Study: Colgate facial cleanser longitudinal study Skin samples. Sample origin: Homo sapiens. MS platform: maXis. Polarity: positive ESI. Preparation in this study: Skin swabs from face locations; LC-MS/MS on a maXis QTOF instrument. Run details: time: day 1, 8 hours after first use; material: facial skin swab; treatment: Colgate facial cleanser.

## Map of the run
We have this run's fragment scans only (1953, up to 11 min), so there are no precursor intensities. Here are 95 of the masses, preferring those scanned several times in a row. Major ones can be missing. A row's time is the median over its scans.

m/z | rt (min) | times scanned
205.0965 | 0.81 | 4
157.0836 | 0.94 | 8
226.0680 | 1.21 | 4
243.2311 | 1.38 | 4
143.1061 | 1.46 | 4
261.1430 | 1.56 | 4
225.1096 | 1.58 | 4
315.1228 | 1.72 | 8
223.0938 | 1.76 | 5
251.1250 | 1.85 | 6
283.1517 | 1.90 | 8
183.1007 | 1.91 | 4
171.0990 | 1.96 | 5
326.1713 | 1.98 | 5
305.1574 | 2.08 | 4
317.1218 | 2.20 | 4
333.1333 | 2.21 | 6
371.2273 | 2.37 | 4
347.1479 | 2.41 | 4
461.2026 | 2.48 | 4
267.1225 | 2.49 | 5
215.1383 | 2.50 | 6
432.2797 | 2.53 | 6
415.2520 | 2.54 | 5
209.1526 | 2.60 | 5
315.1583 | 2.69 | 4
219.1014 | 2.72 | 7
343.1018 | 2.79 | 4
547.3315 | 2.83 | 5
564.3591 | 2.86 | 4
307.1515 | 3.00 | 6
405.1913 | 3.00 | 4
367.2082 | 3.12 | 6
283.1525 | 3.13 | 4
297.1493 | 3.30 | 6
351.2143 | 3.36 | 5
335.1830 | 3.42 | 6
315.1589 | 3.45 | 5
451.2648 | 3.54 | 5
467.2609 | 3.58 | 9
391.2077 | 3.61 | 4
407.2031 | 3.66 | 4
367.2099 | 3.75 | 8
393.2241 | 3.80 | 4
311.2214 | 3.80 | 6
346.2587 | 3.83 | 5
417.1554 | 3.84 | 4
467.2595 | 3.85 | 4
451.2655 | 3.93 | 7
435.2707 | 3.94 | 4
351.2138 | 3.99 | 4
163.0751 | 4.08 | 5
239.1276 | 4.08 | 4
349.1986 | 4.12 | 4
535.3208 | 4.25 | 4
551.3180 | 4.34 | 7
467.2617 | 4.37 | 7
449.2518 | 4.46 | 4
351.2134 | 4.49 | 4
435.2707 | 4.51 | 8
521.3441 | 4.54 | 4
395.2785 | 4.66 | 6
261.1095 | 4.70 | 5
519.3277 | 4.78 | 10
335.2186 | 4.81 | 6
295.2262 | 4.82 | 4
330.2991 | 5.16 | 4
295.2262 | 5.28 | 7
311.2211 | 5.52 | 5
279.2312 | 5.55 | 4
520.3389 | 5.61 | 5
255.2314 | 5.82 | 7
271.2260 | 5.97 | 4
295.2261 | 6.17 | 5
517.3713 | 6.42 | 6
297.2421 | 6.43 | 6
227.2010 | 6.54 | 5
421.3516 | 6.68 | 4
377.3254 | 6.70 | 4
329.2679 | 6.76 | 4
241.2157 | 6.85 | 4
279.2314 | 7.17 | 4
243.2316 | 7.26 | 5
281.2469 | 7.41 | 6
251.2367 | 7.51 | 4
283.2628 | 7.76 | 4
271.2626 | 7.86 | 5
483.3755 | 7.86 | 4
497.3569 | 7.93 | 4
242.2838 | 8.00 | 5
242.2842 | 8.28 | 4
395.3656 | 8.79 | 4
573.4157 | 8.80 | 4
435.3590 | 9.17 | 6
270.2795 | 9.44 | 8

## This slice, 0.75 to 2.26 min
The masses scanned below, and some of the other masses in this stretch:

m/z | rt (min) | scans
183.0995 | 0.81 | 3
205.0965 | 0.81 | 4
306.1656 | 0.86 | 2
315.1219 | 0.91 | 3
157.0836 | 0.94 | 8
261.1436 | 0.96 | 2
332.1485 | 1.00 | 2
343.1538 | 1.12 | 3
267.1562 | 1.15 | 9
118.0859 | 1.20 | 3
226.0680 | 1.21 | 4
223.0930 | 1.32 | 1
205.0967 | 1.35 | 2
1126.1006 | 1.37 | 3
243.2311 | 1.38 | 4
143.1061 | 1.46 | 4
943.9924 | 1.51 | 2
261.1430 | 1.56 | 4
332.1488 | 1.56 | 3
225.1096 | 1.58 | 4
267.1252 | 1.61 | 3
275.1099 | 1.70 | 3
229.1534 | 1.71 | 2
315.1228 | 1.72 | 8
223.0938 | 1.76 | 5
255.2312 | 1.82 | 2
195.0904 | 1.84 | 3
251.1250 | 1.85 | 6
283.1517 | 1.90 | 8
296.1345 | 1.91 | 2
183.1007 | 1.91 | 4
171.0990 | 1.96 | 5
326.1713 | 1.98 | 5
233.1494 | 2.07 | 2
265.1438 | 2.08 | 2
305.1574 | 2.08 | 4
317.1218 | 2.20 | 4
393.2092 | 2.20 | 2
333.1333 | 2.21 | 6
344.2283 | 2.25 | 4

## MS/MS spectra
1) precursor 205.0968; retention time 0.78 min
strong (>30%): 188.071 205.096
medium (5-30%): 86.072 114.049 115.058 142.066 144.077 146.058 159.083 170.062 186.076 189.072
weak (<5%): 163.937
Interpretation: [M+H]+ of C11H12N2O2: Tryptophan, NC(Cc1c[nH]c2ccccc12)C(=O)O.
Peaks:
205.096: C11H13N2O2+ (precursor)
188.071: C11H10NO2+ (loss of NH3)
142.066: C10H8N+ (loss of CH5NO2)
Ranked candidates for C11H12N2O2 [M+H]+:
91% Tryptophan, NC(Cc1c[nH]c2ccccc12)C(=O)O
9% not listed

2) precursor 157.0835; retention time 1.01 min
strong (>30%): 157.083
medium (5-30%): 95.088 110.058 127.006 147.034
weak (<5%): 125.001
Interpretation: Tentative composition C6H14NaO3+. Another ion of the same compound would help confirm this.

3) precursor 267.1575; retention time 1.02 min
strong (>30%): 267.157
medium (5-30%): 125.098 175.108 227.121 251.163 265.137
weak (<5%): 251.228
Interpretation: Tentative composition C15H23O4+. This scan alone may not settle the call.

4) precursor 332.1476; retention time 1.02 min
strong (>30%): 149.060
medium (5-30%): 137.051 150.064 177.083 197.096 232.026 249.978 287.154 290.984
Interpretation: Tentative composition C18H22NO5+.
Peaks:
197.096: C14H13O+
149.060: C9H9O2+

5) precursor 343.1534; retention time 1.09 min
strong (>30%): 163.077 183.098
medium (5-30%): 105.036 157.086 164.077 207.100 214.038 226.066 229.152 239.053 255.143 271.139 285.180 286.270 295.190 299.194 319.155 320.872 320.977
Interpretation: Ion formula C20H23O5+; adduct and structure open. Some main peaks are unassigned, so the spectrum may be mixed.

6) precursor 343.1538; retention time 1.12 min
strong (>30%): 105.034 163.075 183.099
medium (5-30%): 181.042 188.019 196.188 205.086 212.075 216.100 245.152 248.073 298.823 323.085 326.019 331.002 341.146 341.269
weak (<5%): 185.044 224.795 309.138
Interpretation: [M+H]+ of C20H22O5; probably Di(propylene glycol) dibenzoate, CC(COCC(C)OC(=O)c1ccccc1)OC(=O)c1ccccc1 or a near isomer.
Peaks:
245.152: C16H21O2+ (loss of C4H2O3)
205.086: C12H13O3+
163.075: C10H11O2+
105.034: C7H5O+
Ranked candidates for C20H22O5 [M+H]+:
42% Di(propylene glycol) dibenzoate, CC(COCC(C)OC(=O)c1ccccc1)OC(=O)c1ccccc1
21% 2-(2-benzoyloxypropoxy)propyl benzoate, CC(COC(=O)c1ccccc1)OCC(C)OC(=O)c1ccccc1
10% 3-(3-benzoyloxypropoxy)propyl benzoate, O=C(OCCCOCCCOC(=O)c1ccccc1)c1ccccc1
27% not listed

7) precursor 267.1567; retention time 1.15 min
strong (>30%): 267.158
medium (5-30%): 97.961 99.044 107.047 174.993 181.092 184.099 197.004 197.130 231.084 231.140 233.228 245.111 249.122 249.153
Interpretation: Tentative composition C15H23O4+. This scan alone may not settle the call.

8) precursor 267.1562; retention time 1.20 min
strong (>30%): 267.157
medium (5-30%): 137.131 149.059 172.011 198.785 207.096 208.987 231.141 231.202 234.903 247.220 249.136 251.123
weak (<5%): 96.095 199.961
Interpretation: Tentative composition C15H23O4+. This scan alone may not settle the call.

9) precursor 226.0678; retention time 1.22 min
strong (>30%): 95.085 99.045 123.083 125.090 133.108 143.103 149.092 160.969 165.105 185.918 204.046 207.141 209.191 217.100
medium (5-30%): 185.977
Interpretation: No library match. Formula: undetermined. Small ions: 99.045 C5H7O2+.

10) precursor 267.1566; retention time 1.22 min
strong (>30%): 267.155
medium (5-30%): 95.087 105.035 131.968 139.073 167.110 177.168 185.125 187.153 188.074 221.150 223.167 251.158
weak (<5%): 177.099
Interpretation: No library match. Formula: undetermined. Precursor loses CO2 to 223.167, CH2O2 to 221.150.

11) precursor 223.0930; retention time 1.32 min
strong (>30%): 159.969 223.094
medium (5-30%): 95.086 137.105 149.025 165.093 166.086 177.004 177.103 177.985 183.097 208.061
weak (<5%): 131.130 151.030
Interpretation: Tentative composition C10H16NaO4+. This scan alone may not settle the call. Some main peaks are unassigned, so the spectrum may be mixed.

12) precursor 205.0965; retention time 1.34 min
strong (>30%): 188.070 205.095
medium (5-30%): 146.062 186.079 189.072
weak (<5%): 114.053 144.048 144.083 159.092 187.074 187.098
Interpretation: Tentatively Tryptophan, NC(Cc1c[nH]c2ccccc12)C(=O)O (C11H12N2O2, [M+H]+). This scan alone may not settle the call.
Peaks:
205.095: C11H13N2O2+ (precursor)
188.070: C11H10NO2+ (loss of NH3)
Ranked candidates for C11H12N2O2 [M+H]+:
60% Tryptophan, NC(Cc1c[nH]c2ccccc12)C(=O)O
16% 2-(1H-indol-3-ylmethylamino)acetic acid, O=C(O)CNCc1c[nH]c2ccccc12
24% not listed

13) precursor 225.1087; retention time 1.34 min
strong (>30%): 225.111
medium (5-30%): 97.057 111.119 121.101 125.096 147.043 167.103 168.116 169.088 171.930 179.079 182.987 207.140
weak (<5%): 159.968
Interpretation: Tentative composition C10H18NaO4+. This scan alone may not settle the call.

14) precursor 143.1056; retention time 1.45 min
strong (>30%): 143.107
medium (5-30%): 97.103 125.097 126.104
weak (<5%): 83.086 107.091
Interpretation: C8H15O2+; most likely C8H14O2 as [M+H]+. No structure assigned.
Peaks:
143.107: C8H15O2+ (precursor)
125.097: C8H13O+ (loss of H2O)
83.086: C6H11+ (loss of C2H4O2)
Ranked candidates for C8H14O2 [M+H]+:
9% gamma-Octanolactone, CCCCC1CCC(=O)O1
4% CCCC1CCCC(=O)O1
87% not listed

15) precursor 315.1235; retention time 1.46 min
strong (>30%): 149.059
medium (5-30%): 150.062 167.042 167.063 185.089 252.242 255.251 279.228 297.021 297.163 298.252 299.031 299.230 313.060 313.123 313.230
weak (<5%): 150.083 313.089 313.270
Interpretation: Likely Diethylene glycol dibenzoate, O=C(OCCOCCOC(=O)c1ccccc1)c1ccccc1 (C18H18O5, [M+H]+). This scan alone may not settle the call.
Peaks:
149.059: C9H9O2+
Ranked candidates for C18H18O5 [M+H]+:
77% Diethylene glycol dibenzoate, O=C(OCCOCCOC(=O)c1ccccc1)c1ccccc1
23% not listed

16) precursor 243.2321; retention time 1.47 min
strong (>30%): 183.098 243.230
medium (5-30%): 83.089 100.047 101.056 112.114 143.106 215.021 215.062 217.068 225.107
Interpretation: Tentative composition C15H31O2+. This scan alone may not settle the call. Some main peaks are unassigned, so the spectrum may be mixed.

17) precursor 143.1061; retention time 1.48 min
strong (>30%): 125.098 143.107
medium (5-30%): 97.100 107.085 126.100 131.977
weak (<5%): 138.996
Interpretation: Ion formula C8H15O2+; adduct and structure open. This scan alone may not settle the call.

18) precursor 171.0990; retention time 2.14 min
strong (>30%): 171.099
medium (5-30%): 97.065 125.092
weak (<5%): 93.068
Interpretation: C7H16NaO3+; most likely C7H16O3 as [M+Na]+. No structure assigned.
Peaks:
171.099: C7H16NaO3+ (precursor)
97.065: C6H9O+
Ranked candidates for C7H16O3 [M+Na]+:
37% 1-ethoxy-2-(2-methoxyethoxy)ethane, CCOCCOCCOC
5% 2-(2-propoxyethoxy)ethanol, CCCOCCOCCO
58% not listed

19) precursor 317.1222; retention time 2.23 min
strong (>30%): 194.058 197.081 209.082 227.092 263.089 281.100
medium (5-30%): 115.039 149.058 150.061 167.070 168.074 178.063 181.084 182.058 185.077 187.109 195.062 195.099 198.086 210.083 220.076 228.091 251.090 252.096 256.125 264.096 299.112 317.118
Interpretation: Ion formula C14H21O8+; adduct and structure open. Possibly formed in the source.
Peaks:
299.112: C14H19O7+ (loss of H2O)
281.100: C14H17O6+ (loss of 2 H2O)
263.089: C14H15O5+ (loss of 3 H2O)
251.090: C13H15O5+
227.092: C11H15O5+ (loss of C3H6O3)
209.082: C11H13O4+
197.081: C10H13O4+
181.084: C10H13O3+
167.070: C9H11O3+
149.058: C9H9O2+
115.039: C5H7O3+

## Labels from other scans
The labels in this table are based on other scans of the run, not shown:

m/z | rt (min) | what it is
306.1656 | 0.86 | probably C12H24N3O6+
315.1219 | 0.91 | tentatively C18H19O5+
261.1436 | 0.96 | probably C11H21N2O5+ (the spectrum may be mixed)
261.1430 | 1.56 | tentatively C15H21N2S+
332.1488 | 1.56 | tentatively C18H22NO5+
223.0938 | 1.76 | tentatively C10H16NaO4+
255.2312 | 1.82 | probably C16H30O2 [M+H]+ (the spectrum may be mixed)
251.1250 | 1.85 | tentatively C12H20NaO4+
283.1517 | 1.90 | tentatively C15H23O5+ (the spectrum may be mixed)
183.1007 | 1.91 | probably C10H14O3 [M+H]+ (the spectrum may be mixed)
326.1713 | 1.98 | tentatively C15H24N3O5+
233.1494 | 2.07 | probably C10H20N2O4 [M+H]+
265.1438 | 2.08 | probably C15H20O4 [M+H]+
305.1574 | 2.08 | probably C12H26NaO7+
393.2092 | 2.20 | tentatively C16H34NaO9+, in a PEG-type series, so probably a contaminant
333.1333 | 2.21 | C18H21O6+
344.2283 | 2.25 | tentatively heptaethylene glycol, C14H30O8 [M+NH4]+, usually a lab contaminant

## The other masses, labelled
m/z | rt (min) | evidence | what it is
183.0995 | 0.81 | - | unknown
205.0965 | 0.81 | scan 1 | Tryptophan, C11H12N2O2 [M+H]+
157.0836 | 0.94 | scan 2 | tentatively C6H14NaO3+
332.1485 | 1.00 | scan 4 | tentatively C18H22NO5+
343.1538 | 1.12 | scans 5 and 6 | likely Di(propylene glycol) dibenzoate or an isomer, C20H22O5 [M+H]+, usually a lab contaminant
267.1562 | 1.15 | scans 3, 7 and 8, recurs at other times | tentatively C15H23O4+ (perhaps background, or a peak's tail)
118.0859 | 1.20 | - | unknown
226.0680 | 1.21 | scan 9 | unknown
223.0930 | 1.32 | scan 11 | tentatively C10H16NaO4+ (the spectrum may be mixed)
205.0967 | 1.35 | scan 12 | tentatively Tryptophan, C11H12N2O2 [M+H]+
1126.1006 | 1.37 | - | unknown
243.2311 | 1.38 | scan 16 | tentatively C15H31O2+ (the spectrum may be mixed)
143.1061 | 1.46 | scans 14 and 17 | probably C8H14O2 [M+H]+
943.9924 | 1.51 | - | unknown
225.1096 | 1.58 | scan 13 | tentatively C10H18NaO4+
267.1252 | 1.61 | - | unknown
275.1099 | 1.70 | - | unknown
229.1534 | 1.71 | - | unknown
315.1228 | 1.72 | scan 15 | likely Diethylene glycol dibenzoate, C18H18O5 [M+H]+, usually a lab contaminant
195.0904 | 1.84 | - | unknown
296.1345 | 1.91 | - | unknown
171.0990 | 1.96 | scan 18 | probably C7H16O3 [M+Na]+
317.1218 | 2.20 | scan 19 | C14H21O8+